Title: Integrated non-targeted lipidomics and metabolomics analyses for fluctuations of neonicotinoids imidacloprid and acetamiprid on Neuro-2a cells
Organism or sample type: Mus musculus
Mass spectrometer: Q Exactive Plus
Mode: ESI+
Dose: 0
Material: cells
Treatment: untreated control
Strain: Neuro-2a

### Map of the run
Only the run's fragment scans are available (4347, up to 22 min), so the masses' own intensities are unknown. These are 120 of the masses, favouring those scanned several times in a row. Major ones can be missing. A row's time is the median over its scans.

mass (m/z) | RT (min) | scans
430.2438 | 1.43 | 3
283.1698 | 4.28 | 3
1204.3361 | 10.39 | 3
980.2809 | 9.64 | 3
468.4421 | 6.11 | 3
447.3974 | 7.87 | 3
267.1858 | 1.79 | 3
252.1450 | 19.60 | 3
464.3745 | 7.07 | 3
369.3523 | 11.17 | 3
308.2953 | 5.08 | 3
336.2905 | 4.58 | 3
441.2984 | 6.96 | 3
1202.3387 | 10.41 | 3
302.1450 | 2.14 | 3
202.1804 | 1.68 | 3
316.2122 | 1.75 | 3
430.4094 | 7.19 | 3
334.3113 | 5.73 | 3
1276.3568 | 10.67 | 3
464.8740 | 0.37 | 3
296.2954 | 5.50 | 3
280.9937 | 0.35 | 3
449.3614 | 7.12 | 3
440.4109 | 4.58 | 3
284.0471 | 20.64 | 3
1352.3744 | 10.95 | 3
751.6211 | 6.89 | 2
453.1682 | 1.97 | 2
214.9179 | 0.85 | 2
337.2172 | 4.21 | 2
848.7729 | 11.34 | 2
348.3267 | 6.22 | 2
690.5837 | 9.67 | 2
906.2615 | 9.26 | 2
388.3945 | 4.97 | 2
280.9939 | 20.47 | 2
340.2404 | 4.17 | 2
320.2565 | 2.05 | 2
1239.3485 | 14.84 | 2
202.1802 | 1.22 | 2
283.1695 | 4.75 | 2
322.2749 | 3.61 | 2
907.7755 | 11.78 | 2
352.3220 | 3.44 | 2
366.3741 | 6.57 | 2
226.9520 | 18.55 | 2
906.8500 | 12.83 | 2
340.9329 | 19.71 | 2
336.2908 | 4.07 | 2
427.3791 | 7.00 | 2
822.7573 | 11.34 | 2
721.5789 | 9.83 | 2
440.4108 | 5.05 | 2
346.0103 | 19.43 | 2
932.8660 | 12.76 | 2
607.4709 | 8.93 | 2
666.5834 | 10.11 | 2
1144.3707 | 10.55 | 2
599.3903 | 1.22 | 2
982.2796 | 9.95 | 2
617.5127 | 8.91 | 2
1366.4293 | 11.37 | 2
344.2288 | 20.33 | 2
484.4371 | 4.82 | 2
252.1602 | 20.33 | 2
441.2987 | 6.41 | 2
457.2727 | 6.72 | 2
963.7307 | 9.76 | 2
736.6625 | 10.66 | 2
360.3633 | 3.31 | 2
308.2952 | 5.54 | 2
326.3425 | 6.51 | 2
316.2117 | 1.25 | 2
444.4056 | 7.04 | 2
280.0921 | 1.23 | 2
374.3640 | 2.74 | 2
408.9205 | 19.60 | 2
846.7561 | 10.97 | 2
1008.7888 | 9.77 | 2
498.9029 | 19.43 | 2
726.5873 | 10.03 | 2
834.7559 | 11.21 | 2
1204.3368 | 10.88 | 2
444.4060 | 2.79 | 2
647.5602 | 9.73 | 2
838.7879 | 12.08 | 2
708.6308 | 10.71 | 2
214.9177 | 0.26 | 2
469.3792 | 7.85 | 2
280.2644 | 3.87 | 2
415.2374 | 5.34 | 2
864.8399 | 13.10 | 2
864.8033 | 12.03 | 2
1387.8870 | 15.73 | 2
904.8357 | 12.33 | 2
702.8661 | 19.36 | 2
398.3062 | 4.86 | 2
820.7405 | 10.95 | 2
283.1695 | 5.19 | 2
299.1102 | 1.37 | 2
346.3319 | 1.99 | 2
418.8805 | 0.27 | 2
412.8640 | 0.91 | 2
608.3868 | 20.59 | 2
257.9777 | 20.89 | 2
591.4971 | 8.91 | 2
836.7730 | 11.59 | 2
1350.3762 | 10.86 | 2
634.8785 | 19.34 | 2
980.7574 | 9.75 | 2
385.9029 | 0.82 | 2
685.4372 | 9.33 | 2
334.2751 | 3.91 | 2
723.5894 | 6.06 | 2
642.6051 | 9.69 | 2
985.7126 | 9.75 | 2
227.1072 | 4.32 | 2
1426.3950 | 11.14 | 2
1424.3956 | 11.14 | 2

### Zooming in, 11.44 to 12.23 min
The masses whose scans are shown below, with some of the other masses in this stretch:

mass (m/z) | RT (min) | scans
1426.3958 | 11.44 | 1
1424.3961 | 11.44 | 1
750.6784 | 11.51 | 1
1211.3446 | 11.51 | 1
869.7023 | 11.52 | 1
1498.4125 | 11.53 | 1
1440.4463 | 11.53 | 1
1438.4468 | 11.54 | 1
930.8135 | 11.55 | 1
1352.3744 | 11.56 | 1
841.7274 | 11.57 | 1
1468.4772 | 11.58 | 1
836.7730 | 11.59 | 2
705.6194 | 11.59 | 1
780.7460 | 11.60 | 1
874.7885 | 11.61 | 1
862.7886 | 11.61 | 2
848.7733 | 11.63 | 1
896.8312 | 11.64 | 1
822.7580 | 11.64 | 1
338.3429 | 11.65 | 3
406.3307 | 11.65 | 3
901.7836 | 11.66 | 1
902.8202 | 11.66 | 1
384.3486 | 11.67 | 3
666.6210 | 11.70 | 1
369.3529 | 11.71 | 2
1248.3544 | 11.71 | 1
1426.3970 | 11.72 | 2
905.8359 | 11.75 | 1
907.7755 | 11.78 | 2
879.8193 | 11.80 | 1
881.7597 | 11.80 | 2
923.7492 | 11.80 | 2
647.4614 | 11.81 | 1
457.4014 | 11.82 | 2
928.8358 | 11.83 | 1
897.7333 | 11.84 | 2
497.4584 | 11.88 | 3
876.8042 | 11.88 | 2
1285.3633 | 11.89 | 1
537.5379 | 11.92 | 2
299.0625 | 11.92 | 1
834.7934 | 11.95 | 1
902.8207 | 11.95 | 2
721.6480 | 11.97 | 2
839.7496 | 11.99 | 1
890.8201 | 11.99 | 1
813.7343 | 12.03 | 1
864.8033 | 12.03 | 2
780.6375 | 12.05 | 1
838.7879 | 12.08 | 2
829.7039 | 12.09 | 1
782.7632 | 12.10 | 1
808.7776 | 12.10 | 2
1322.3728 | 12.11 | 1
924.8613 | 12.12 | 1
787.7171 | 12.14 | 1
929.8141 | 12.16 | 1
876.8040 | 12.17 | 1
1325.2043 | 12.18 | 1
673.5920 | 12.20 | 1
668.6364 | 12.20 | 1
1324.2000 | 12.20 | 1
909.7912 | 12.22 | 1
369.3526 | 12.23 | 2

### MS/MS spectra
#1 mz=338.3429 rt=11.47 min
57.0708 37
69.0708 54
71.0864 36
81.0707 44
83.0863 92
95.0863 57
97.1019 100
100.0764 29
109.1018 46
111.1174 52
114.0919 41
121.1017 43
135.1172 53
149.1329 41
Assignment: The ion is C22H44NO+. Confidence 1.00. Class: Fatty Acyls.
Peak assignments: 149.1329 C11H17+; 135.1172 C10H15+; 121.1017 C9H13+; 114.0919 C6H12NO+; 111.1174 C8H15+; 109.1018 C8H13+; 100.0764 C5H10NO+; 97.1019 C7H13+; 95.0863 C7H11+; 83.0863 C6H11+; 81.0707 C6H9+; 71.0864 C5H11+; 69.0708 C5H9+; 57.0708 C4H9+

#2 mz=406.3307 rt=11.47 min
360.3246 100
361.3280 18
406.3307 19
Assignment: The ion is C23H45NNaO3+. This ion alone may not settle the call. Confidence 0.97.
Peak assignments: 406.3307 C23H45NNaO3+ (precursor); 360.3246 C22H43NNaO+ loss of CH2O2

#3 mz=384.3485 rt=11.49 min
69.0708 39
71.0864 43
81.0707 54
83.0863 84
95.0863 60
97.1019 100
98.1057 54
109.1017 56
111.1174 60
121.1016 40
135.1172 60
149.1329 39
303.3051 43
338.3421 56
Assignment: The ion is C23H46NO3+. Confidence 0.99.
Peak assignments: 338.3421 C22H44NO+ loss of CH2O2; 303.3051 C22H39+; 149.1329 C11H17+; 135.1172 C10H15+; 121.1016 C9H13+; 111.1174 C8H15+; 109.1017 C8H13+; 97.1019 C7H13+; 95.0863 C7H11+; 83.0863 C6H11+; 81.0707 C6H9+; 71.0864 C5H11+; 69.0708 C5H9+

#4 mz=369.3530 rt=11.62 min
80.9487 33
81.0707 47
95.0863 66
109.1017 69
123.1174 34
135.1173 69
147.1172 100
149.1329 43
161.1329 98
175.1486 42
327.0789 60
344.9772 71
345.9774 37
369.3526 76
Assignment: The ion is C27H45+. Confidence 1.00. Class: Steroids and steroid derivatives.
Possible structures (probability): Cholesterol, CC(C)CCCC(C)C1CCC2C3CC=C4CC(O)CCC4(C)C3CCC12C as [M+H-H2O]+: 42%; 5-beta-cholestan-3-beta,6-beta-diol, CC(C)CCCC(C)C1CCC2C3CC(O)C4CC(O)CCC4(C)C3CCC12C as [M+H-2H2O]+: 7%; CC(C)CCCC(C)C1CCC2C3CCC4CC(O)CC(O)C4(C)C3CCC12C as [M+H-2H2O]+: 7%; 5alpha-Hydroxycholesterol, CC(C)CCCC(C)C1CCC2C3CCC4(O)CC(O)CCC4(C)C3CCC12C as [M+H-2H2O]+: 6%; CC(C)CCCC(C)C1CCC2C3CC(O)C45CC4CCC5(C)C3CCC12C as [M+H-H2O]+: 3%; not listed: 35%
Peak assignments: 369.3526 C27H45+ (precursor); 175.1486 C13H19+; 161.1329 C12H17+; 149.1329 C11H17+; 147.1172 C11H15+; 135.1173 C10H15+; 109.1017 C8H13+; 95.0863 C7H11+; 81.0707 C6H9+

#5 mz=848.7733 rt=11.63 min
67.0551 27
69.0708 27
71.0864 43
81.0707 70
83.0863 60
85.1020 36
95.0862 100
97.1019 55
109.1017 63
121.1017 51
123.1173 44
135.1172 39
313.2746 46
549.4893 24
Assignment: Level 3: TG 50:2 | C53H98O6 | [M+NH4]+.
Peak assignments: 549.4893 C35H65O4+; 313.2746 C19H37O3+; 135.1172 C10H15+; 121.1017 C9H13+; 109.1017 C8H13+; 97.1019 C7H13+; 95.0862 C7H11+; 85.1020 C6H13+; 83.0863 C6H11+; 81.0707 C6H9+; 71.0864 C5H11+; 69.0708 C5H9+; 67.0551 C5H7+

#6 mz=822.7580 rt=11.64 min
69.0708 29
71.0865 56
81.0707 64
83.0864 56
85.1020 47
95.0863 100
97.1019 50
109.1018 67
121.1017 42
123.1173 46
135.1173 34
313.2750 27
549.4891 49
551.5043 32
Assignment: Level 3: TG 48:1 | C51H96O6 | [M+NH4]+.
Peak assignments: 551.5043 C35H67O4+; 549.4891 C35H65O4+; 313.2750 C19H37O3+; 135.1173 C10H15+; 121.1017 C9H13+; 109.1018 C8H13+; 97.1019 C7H13+; 95.0863 C7H11+; 85.1020 C6H13+; 83.0864 C6H11+; 81.0707 C6H9+; 71.0865 C5H11+; 69.0708 C5H9+

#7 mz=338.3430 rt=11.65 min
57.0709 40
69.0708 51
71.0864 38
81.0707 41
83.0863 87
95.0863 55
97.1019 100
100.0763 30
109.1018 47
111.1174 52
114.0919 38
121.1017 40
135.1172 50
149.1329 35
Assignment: The ion is C22H44NO+. Confidence 0.97. Class: Fatty Acyls.
Peak assignments: 149.1329 C11H17+; 135.1172 C10H15+; 121.1017 C9H13+; 114.0919 C6H12NO+; 111.1174 C8H15+; 109.1018 C8H13+; 100.0763 C5H10NO+; 97.1019 C7H13+; 95.0863 C7H11+; 83.0863 C6H11+; 81.0707 C6H9+; 71.0864 C5H11+; 69.0708 C5H9+; 57.0709 C4H9+

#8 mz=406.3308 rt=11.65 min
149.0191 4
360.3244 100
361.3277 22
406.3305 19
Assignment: The ion is C23H45NNaO3+. This ion alone may not settle the call. Confidence 0.97.
Peak assignments: 406.3305 C23H45NNaO3+ (precursor); 360.3244 C22H43NNaO+ loss of CH2O2

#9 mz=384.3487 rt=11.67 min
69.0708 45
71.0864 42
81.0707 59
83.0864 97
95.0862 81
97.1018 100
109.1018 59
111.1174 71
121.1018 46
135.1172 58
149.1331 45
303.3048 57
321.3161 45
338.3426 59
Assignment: The ion is C23H46NO3+. Confidence 0.99.
Peak assignments: 338.3426 C22H44NO+ loss of CH2O2; 321.3161 C22H41O+ loss of CH5NO2; 303.3048 C22H39+; 149.1331 C11H17+; 135.1172 C10H15+; 121.1018 C9H13+; 111.1174 C8H15+; 109.1018 C8H13+; 97.1018 C7H13+; 95.0862 C7H11+; 83.0864 C6H11+; 81.0707 C6H9+; 71.0864 C5H11+; 69.0708 C5H9+

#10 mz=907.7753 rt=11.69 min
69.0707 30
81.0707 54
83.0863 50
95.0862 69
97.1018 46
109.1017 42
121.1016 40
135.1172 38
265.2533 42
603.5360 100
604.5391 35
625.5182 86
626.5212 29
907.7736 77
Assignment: Level 3: C57H104O6 | [M+Na]+ | TG 54:3 or isomer. Class: triacylglycerol.
Peak assignments: 907.7736 C57H104NaO6+ (precursor); 625.5182 C39H70NaO4+; 265.2533 C18H33O+; 135.1172 C10H15+; 121.1016 C9H13+; 109.1017 C8H13+; 97.1018 C7H13+; 95.0862 C7H11+; 83.0863 C6H11+; 81.0707 C6H9+; 69.0707 C5H9+

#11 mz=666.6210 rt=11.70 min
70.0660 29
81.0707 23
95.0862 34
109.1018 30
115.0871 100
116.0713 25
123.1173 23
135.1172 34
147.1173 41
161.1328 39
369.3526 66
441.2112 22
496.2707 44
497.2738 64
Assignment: The ion is best explained as C45H80NO2+.
Peak assignments: 369.3526 C27H45+; 161.1328 C12H17+; 147.1173 C11H15+; 135.1172 C10H15+; 116.0713 C5H10NO2+; 109.1018 C8H13+; 95.0862 C7H11+; 81.0707 C6H9+; 70.0660 C4H8N+

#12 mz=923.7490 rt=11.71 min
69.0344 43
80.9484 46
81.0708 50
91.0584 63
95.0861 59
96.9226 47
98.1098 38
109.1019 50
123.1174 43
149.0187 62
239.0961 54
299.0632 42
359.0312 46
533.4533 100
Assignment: Elutes with scan 10, and together they fit one molecule, C57H104O6, as [M+Na]+ there and [M+K]+ here. The ion is then C57H104KO6+.
Peak assignments: 533.4533 C36H62K+; 109.1019 C8H13+; 95.0861 C7H11+; 81.0708 C6H9+; 69.0344 C4H5O+

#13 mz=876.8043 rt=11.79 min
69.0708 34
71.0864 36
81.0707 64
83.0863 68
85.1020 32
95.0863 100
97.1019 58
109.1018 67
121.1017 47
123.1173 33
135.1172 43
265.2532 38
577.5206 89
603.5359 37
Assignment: Level 3: TG 52:2 | C55H102O6 | [M+NH4]+.
Peak assignments: 603.5359 C39H71O4+; 577.5206 C37H69O4+; 265.2532 C18H33O+; 135.1172 C10H15+; 121.1017 C9H13+; 109.1018 C8H13+; 97.1019 C7H13+; 95.0863 C7H11+; 85.1020 C6H13+; 83.0863 C6H11+; 81.0707 C6H9+; 71.0864 C5H11+; 69.0708 C5H9+

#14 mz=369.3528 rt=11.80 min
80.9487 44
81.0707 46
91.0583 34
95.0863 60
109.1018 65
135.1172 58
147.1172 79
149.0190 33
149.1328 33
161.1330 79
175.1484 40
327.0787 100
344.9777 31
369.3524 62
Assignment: The ion is C27H45+. Confidence 1.00. Class: Steroids and steroid derivatives.
Peak assignments: 369.3524 C27H45+ (precursor); 175.1484 C13H19+; 161.1330 C12H17+; 149.1328 C11H17+; 147.1172 C11H15+; 135.1172 C10H15+; 109.1018 C8H13+; 95.0863 C7H11+; 81.0707 C6H9+

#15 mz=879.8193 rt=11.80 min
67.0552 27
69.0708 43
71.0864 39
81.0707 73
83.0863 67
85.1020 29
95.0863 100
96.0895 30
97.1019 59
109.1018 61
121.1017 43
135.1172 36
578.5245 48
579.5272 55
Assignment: Tentative composition C55H108NO6+. What was isolated is the M+1 isotope of that ion. Confidence 0.76.

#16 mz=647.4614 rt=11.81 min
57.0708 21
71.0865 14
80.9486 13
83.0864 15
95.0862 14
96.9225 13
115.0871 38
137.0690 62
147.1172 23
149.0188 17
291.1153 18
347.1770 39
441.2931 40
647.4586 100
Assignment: Fragments with one fitting formula: 147.1172 C11H15+, 115.0871 C5H11N2O+, 95.0862 C7H11+, 83.0864 C6H11+, 71.0865 C5H11+, 57.0708 C4H9+.

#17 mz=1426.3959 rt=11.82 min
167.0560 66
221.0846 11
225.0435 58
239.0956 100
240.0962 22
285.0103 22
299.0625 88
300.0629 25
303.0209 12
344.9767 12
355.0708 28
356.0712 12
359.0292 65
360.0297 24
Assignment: Likely siloxane background ion. Confidence 0.95.

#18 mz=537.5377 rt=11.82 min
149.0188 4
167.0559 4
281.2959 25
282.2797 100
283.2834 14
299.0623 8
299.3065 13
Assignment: [M+H]+ of C34H68N2O2; a weak lead is N-[2-(hexadecanoylamino)ethyl]hexadecanamide, CCCCCCCCCCCCCCCC(=O)NCCNC(=O)CCCCCCCCCCCCCCC or something close to it. Confidence 0.66. Class: Fatty Acyls.
Peak assignments: 299.3065 C18H39N2O+; 282.2797 C18H36NO+; 281.2959 C18H37N2+

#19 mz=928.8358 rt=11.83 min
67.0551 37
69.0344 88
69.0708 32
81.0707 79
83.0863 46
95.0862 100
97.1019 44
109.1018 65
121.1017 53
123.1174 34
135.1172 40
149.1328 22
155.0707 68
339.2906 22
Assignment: Lipid: TG 56:4 (C59H106O6, [M+NH4]+).
Peak assignments: 339.2906 C21H39O3+; 155.0707 C8H11O3+; 149.1328 C11H17+; 135.1172 C10H15+; 121.1017 C9H13+; 109.1018 C8H13+; 97.1019 C7H13+; 95.0862 C7H11+; 83.0863 C6H11+; 81.0707 C6H9+; 69.0708 C5H9+; 69.0344 C4H5O+; 67.0551 C5H7+

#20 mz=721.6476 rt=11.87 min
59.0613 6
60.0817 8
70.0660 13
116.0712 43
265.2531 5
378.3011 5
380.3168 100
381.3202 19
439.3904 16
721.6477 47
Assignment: Fragments with one fitting formula: 116.0712 C5H10NO2+, 70.0660 C4H8N+, 60.0817 C3H10N+, 59.0613 C2H7N2+. Tentative formulas, best first: C44H85N2O5+ 0.20.

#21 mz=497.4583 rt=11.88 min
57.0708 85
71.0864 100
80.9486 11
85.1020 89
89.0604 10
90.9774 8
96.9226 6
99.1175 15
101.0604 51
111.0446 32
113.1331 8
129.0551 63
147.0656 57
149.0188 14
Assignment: Tentative composition C31H61O4+. Confidence 0.88. Class: Fatty Acyls. This scan alone may not settle the call.
Peak assignments: 147.0656 C6H11O4+; 129.0551 C6H9O3+; 113.1331 C8H17+; 111.0446 C6H7O2+; 101.0604 C5H9O2+; 99.1175 C7H15+; 85.1020 C6H13+; 71.0864 C5H11+; 57.0708 C4H9+

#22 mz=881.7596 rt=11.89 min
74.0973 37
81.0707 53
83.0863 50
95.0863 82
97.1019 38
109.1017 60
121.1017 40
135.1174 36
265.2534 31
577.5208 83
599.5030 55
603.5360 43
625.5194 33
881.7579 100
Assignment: Comes out with scan 13, and together they fit one molecule, C55H102O6, as [M+NH4]+ there and [M+Na]+ here. That would make the ion C55H102NaO6+.
Peak assignments: 881.7579 C55H102NaO6+ (precursor); 625.5194 C39H70NaO4+; 599.5030 C37H68NaO4+; 265.2534 C18H33O+; 135.1174 C10H15+; 121.1017 C9H13+; 109.1017 C8H13+; 97.1019 C7H13+; 95.0863 C7H11+; 83.0863 C6H11+; 81.0707 C6H9+

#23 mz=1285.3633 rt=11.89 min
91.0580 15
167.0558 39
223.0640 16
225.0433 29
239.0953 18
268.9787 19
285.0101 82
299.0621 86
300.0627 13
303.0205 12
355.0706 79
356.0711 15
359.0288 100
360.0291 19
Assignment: Likely siloxane background ion. Confidence 0.95.

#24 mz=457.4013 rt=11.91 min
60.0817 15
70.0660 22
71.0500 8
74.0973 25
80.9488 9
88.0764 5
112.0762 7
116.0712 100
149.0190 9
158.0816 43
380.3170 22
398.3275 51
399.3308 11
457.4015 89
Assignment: Tentative formulas, best first: C26H53N2O4+ 0.53. If right, neutral C26H52N2O4, [M+H]+. Under C26H53N2O4+: fragment formulas: 398.3275 C23H44NO4+, 380.3170 C23H42NO3+, 158.0816 C7H12NO3+, 116.0712 C5H10NO2+, 112.0762 C6H10NO+, 88.0764 C4H10NO+, 74.0973 C4H12N+, 71.0500 C4H7O+, 70.0660 C4H8N+, 60.0817 C3H10N+.

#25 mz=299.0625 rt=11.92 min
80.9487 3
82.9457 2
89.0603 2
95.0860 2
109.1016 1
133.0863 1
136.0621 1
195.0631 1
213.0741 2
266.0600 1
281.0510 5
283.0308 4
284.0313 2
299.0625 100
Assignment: Tentative composition C12H16N2O3PS+. Confidence 0.66.
Peak assignments: 299.0625 C12H16N2O3PS+ (precursor); 283.0308 C11H12N2O3PS+ loss of CH4; 109.1016 C8H13+; 95.0860 C7H11+

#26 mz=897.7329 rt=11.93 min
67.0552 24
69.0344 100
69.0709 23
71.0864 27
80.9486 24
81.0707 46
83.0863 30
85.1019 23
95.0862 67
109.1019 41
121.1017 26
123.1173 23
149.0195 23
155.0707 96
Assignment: Comes out with scan 13, and together they fit one molecule, C55H102O6, as [M+NH4]+ there and [M+K]+ here. So this ion is probably C55H102KO6+.
Peak assignments: 155.0707 C8H11O3+; 121.1017 C9H13+; 109.1019 C8H13+; 95.0862 C7H11+; 85.1019 C6H13+; 83.0863 C6H11+; 81.0707 C6H9+; 71.0864 C5H11+; 69.0709 C5H9+; 69.0344 C4H5O+; 67.0552 C5H7+

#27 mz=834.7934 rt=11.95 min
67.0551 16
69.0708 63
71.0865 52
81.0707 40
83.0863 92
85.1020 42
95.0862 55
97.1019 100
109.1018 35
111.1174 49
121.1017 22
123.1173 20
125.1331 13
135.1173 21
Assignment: Likely formula C53H100O5 ([M+NH4]+, ion C53H104NO5+). Confidence 0.93. Class: Glycerolipids.
Peak assignments: 135.1173 C10H15+; 125.1331 C9H17+; 121.1017 C9H13+; 111.1174 C8H15+; 109.1018 C8H13+; 97.1019 C7H13+; 95.0862 C7H11+; 85.1020 C6H13+; 83.0863 C6H11+; 81.0707 C6H9+; 71.0865 C5H11+; 69.0708 C5H9+; 67.0551 C5H7+

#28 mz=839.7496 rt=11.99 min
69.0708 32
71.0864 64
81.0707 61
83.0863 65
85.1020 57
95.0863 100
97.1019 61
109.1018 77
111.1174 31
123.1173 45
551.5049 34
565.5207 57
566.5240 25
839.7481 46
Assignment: Elutes with scan 27, and the two masses fit one molecule, C53H100O5, as [M+NH4]+ there and [M+Na]+ here. The ion is then C53H100NaO5+.
Peak assignments: 839.7481 C53H100NaO5+ (precursor); 111.1174 C8H15+; 109.1018 C8H13+; 97.1019 C7H13+; 95.0863 C7H11+; 85.1020 C6H13+; 83.0863 C6H11+; 81.0707 C6H9+; 71.0864 C5H11+; 69.0708 C5H9+

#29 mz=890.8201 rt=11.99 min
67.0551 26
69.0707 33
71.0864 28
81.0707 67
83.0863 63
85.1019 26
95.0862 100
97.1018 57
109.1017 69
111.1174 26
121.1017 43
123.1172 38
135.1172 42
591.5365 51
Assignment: The ion is C56H108NO6+. Confidence 0.96. Class: Glycerolipids.
Peak assignments: 591.5365 C38H71O4+; 135.1172 C10H15+; 121.1017 C9H13+; 111.1174 C8H15+; 109.1017 C8H13+; 97.1018 C7H13+; 95.0862 C7H11+; 85.1019 C6H13+; 83.0863 C6H11+; 81.0707 C6H9+; 71.0864 C5H11+; 69.0707 C5H9+; 67.0551 C5H7+

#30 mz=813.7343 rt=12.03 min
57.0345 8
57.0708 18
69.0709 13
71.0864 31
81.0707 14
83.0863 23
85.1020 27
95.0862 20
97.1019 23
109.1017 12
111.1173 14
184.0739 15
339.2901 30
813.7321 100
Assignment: Fragments with one fitting formula: 111.1173 C8H15+, 109.1017 C8H13+, 97.1019 C7H13+, 95.0862 C7H11+, 85.1020 C6H13+, 83.0863 C6H11+, 81.0707 C6H9+, 71.0864 C5H11+, 69.0709 C5H9+, 57.0708 C4H9+, 57.0345 C3H5O+.

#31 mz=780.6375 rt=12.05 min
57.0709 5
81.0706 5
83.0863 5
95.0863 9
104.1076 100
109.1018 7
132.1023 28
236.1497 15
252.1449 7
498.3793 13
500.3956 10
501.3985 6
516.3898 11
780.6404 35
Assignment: Likely formula C46H85NO8 ([M+H]+, ion C46H86NO8+). Confidence 0.73.
Peak assignments: 780.6404 C46H86NO8+ (precursor); 516.3898 C28H54NO7+; 500.3956 C28H54NO6+; 498.3793 C28H52NO6+; 252.1449 C10H22NO6+; 236.1497 C10H22NO5+; 132.1023 C6H14NO2+; 109.1018 C8H13+; 104.1076 C5H14NO+; 95.0863 C7H11+; 83.0863 C6H11+; 81.0706 C6H9+; 57.0709 C4H9+

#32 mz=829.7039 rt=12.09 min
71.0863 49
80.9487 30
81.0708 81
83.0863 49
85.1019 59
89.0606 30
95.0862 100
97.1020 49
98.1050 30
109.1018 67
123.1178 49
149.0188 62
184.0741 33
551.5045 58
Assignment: Fragments with one fitting formula: 109.1018 C8H13+, 97.1020 C7H13+, 95.0862 C7H11+, 89.0606 C4H9O2+, 85.1019 C6H13+, 83.0863 C6H11+, 81.0708 C6H9+, 71.0863 C5H11+. Often a marker: 89.0606 (polyethylene glycol unit); isomers are possible.

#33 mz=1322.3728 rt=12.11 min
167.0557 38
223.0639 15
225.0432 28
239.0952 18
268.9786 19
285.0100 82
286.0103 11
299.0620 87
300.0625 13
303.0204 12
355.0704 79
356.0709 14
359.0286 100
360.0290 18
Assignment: Likely siloxane background ion. Confidence 0.95.

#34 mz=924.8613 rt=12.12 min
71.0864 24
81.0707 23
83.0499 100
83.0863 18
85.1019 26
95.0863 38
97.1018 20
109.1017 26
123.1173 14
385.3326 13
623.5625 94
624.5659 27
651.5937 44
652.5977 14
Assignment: Fragments with one fitting formula: 109.1017 C8H13+, 97.1018 C7H13+, 95.0863 C7H11+, 85.1019 C6H13+, 83.0863 C6H11+, 83.0499 C5H7O+, 81.0707 C6H9+, 71.0864 C5H11+.

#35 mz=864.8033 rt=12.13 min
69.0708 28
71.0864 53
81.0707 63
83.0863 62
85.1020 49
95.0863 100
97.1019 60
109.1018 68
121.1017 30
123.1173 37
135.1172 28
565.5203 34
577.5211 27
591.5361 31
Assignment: The ion is C54H106NO6+. Confidence 1.00. Class: Glycerolipids.
Peak assignments: 591.5361 C38H71O4+; 577.5211 C37H69O4+; 565.5203 C36H69O4+; 135.1172 C10H15+; 121.1017 C9H13+; 109.1018 C8H13+; 97.1019 C7H13+; 95.0863 C7H11+; 85.1020 C6H13+; 83.0863 C6H11+; 81.0707 C6H9+; 71.0864 C5H11+; 69.0708 C5H9+

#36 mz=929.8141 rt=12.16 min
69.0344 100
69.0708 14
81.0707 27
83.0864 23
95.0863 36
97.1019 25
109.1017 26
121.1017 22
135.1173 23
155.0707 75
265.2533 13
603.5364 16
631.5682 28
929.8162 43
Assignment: Fragments with one fitting formula: 135.1173 C10H15+, 121.1017 C9H13+, 109.1017 C8H13+, 97.1019 C7H13+, 95.0863 C7H11+, 83.0864 C6H11+, 81.0707 C6H9+, 69.0708 C5H9+, 69.0344 C4H5O+.

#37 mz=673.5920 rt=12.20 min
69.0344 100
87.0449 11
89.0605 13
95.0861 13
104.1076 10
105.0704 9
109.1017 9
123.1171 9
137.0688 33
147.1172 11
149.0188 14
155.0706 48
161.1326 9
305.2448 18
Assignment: Probably CE 18:1, C45H78O2, as [M+Na]+. This ion alone may not settle the call. Confidence 0.88.
Peak assignments: 161.1326 C12H17+; 147.1172 C11H15+; 109.1017 C8H13+; 105.0704 C8H9+; 95.0861 C7H11+; 87.0449 C4H7O2+; 69.0344 C4H5O+

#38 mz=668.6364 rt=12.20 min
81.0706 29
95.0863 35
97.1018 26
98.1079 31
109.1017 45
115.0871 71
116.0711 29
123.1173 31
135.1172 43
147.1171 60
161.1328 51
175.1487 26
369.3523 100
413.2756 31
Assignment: Appears at about the same time as scan 37, and the two masses fit one molecule, C45H78O2, as [M+Na]+ there and [M+NH4]+ here. The ion is then C45H82NO2+.
Peak assignments: 369.3523 C27H45+; 175.1487 C13H19+; 161.1328 C12H17+; 147.1171 C11H15+; 135.1172 C10H15+; 109.1017 C8H13+; 97.1018 C7H13+; 95.0863 C7H11+; 81.0706 C6H9+

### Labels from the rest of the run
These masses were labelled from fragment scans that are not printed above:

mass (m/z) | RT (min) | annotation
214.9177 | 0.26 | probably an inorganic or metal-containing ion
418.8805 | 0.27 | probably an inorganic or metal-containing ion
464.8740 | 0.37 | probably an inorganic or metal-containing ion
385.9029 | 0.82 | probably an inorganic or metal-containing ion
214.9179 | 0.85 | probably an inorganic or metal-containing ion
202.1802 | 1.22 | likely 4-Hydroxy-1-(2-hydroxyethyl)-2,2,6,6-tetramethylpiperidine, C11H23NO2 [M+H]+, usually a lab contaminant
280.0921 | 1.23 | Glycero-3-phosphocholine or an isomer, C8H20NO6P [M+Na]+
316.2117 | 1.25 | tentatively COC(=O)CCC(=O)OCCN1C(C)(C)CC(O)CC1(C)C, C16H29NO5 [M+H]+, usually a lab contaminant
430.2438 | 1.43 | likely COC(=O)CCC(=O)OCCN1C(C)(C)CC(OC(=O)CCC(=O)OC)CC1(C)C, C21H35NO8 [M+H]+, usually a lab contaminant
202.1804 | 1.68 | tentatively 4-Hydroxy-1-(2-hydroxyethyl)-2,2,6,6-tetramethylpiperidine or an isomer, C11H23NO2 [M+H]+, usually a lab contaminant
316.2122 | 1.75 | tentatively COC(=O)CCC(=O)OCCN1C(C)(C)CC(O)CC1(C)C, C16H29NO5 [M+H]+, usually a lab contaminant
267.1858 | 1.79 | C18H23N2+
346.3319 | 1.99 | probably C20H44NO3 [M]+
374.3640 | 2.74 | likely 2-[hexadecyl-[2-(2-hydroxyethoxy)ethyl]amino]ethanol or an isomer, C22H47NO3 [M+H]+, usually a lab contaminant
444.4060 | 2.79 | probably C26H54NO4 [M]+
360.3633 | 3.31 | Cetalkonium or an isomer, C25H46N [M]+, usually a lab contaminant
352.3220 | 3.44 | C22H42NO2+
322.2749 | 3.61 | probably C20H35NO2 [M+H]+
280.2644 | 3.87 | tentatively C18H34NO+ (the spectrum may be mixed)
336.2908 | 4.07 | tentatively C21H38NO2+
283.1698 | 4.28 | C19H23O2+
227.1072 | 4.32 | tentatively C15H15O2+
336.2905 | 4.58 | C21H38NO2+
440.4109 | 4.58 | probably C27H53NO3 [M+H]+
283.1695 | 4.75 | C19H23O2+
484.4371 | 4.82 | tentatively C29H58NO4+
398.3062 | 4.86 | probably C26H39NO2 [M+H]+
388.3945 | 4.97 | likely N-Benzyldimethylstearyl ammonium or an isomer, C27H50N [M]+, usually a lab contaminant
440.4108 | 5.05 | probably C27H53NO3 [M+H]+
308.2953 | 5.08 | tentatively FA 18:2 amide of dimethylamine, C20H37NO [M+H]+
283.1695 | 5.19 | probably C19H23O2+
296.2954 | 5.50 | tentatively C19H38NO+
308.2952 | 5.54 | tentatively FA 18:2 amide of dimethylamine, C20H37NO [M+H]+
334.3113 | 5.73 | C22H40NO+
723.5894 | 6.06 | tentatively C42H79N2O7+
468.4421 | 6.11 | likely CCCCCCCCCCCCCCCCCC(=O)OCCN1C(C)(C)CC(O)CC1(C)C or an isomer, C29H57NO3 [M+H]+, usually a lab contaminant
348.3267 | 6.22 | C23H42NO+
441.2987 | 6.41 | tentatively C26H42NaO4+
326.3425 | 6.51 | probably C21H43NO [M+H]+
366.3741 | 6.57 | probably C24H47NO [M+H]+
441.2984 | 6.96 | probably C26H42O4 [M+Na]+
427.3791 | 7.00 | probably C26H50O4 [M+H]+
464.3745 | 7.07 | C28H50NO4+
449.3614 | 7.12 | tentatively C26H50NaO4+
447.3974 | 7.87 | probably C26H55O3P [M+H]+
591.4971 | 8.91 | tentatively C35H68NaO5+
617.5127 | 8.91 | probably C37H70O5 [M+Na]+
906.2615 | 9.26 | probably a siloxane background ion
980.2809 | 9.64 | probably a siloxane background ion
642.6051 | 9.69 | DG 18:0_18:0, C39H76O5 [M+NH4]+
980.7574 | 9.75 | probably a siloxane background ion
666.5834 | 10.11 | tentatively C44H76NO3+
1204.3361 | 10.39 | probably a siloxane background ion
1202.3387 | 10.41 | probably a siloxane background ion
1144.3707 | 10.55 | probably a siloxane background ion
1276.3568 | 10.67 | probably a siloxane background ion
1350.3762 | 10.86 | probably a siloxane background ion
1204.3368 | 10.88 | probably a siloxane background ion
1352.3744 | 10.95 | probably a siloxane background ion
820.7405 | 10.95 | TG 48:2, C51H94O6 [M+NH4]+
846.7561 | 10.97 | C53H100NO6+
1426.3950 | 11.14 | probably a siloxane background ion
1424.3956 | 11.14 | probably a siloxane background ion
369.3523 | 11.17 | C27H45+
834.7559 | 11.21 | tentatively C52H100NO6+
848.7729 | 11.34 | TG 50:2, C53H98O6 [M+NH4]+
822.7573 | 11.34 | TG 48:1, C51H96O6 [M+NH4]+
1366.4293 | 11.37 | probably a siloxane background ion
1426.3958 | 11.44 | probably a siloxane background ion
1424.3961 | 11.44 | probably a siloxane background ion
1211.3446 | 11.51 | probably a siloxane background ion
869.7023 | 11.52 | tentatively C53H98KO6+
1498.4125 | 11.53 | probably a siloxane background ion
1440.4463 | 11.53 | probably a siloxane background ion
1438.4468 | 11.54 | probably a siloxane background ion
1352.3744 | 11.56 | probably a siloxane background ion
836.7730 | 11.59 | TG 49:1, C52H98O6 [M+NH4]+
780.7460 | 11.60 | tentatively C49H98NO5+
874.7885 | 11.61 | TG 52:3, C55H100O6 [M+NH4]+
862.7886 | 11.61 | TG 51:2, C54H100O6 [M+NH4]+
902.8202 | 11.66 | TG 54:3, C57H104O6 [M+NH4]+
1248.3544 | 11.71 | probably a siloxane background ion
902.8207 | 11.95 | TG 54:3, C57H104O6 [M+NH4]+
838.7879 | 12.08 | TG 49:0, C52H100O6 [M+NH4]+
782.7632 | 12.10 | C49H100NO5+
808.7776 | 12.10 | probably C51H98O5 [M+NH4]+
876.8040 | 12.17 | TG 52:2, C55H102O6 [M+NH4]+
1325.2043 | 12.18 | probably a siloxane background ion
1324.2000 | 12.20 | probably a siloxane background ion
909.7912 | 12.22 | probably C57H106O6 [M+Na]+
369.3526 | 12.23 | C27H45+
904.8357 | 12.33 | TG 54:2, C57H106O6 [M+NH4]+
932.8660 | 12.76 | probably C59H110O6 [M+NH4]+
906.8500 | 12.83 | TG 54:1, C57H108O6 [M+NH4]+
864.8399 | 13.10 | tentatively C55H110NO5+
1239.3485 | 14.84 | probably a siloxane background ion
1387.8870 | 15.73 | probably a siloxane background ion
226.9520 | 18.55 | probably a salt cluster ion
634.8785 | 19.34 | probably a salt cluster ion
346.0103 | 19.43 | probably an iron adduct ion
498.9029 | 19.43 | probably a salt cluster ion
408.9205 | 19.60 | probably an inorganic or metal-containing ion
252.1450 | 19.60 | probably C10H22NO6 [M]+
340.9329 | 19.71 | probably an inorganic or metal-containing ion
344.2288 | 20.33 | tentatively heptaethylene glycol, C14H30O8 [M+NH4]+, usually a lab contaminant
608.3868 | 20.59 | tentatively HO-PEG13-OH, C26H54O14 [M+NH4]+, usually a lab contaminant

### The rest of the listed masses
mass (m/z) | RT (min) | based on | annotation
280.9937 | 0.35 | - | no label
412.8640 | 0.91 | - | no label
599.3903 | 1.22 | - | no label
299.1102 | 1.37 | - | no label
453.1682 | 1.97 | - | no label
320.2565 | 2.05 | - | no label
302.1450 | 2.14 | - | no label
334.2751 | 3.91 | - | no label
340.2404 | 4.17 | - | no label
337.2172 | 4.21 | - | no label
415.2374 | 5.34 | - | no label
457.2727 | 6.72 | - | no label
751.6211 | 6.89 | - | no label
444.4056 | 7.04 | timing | probably [M+NH4]+ of the molecule that gives 427.3791 (C26H50O4)
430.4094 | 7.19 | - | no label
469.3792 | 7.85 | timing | probably [M+Na]+ of the molecule that gives 447.3974 (C26H55O3P)
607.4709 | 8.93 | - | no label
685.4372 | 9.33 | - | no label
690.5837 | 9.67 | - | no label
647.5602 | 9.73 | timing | probably [M+Na]+ of the molecule that gives 642.6051 (DG 18:0_18:0)
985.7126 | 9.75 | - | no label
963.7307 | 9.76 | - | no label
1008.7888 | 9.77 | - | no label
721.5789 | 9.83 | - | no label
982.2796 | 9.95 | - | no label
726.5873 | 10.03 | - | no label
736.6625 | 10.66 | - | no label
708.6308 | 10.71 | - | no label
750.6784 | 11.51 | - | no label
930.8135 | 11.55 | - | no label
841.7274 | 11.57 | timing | probably [M+Na]+ of the molecule that gives 836.7730 (TG 49:1)
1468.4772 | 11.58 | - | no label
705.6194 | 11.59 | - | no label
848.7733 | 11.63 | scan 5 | TG 50:2, C53H98O6 [M+NH4]+
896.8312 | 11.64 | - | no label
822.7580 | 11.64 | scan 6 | TG 48:1, C51H96O6 [M+NH4]+
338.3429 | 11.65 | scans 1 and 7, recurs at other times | C22H44NO+ (perhaps background, or a peak's tail)
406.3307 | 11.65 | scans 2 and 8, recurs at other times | probably C23H45NNaO3+ (perhaps background, or a peak's tail)
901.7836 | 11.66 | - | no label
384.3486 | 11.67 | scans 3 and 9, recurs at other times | C23H46NO3+ (perhaps background, or a peak's tail)
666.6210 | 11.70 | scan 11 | C45H80NO2+
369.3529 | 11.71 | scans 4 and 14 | C27H45+
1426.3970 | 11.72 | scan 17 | probably a siloxane background ion
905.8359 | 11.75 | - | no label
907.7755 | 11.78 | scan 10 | tentatively TG 54:3 or an isomer, C57H104O6 [M+Na]+
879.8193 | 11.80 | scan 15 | perhaps an isotope peak of C55H108NO6+
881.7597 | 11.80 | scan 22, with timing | probably [M+Na]+ of the molecule that gives 876.8042 (TG 52:2)
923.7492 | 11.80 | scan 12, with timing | probably [M+K]+ of the molecule that gives 907.7755 (tentatively TG 54:3 or an isomer)
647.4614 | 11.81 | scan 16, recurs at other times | no label (perhaps background, or a peak's tail)
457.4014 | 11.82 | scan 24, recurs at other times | no label (perhaps background, or a peak's tail)
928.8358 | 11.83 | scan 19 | TG 56:4, C59H106O6 [M+NH4]+
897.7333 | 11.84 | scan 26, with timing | probably [M+K]+ of the molecule that gives 876.8042 (TG 52:2)
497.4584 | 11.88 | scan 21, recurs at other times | tentatively C31H61O4+ (perhaps background, or a peak's tail)
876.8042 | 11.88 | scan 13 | TG 52:2, C55H102O6 [M+NH4]+
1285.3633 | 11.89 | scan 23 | probably a siloxane background ion
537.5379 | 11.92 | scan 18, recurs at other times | tentatively N-[2-(hexadecanoylamino)ethyl]hexadecanamide or an isomer, C34H68N2O2 [M+H]+, usually a lab contaminant (perhaps background, or a peak's tail)
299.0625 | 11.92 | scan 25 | tentatively C12H16N2O3PS+
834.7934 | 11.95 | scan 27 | probably C53H100O5 [M+NH4]+
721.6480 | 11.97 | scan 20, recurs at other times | no label (perhaps background, or a peak's tail)
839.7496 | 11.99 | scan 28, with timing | probably [M+Na]+ of the molecule that gives 834.7934 (C53H100O5)
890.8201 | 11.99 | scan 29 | C56H108NO6+
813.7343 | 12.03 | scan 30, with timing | probably [M+Na]+ of the molecule that gives 808.7776 (C51H98O5)
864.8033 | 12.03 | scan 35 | C54H106NO6+
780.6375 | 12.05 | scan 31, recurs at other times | probably C46H85NO8 [M+H]+ (perhaps background, or a peak's tail)
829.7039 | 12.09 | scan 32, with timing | probably [M+K]+ of the molecule that gives 808.7776 (C51H98O5)
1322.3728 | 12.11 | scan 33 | probably a siloxane background ion
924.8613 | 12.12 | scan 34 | no label
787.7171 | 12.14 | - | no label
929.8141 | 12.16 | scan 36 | no label
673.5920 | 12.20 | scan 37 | likely CE 18:1, C45H78O2 [M+Na]+
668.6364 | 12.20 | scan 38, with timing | probably [M+NH4]+ of the molecule that gives 673.5920 (likely CE 18:1)
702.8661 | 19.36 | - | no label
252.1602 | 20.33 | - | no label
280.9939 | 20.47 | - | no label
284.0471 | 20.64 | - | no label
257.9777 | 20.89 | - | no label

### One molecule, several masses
- At 7.00 min, 2 masses probably come from one molecule, C26H50O4: 427.3791 [M+H]+ and 444.4056 [M+NH4]+.
- At 7.87 min, 2 masses probably come from one molecule, C26H55O3P: 447.3974 [M+H]+ and 469.3792 [M+Na]+.
- At 9.69 min, 2 masses probably come from one molecule, DG 18:0_18:0 (C39H76O5): 642.6051 [M+NH4]+ and 647.5602 [M+Na]+.
- At 11.59 min, 2 masses probably come from one molecule, TG 49:1 (C52H98O6): 836.7730 [M+NH4]+ and 841.7274 [M+Na]+.
- At 11.78 min, 2 masses probably come from one molecule, tentatively TG 54:3 or an isomer (C57H104O6): 907.7755 [M+Na]+ and 923.7492 [M+K]+.
- At 11.88 min, 3 masses probably come from one molecule, TG 52:2 (C55H102O6): 876.8042 [M+NH4]+, 881.7597 [M+Na]+ and 897.7333 [M+K]+.
- At 11.95 min, 2 masses probably come from one molecule, C53H100O5: 834.7934 [M+NH4]+ and 839.7496 [M+Na]+.
- At 12.10 min, 3 masses probably come from one molecule, C51H98O5: 808.7776 [M+NH4]+, 813.7343 [M+Na]+ and 829.7039 [M+K]+.
- At 12.20 min, 2 masses probably come from one molecule, likely CE 18:1 (C45H78O2): 673.5920 [M+Na]+ and 668.6364 [M+NH4]+.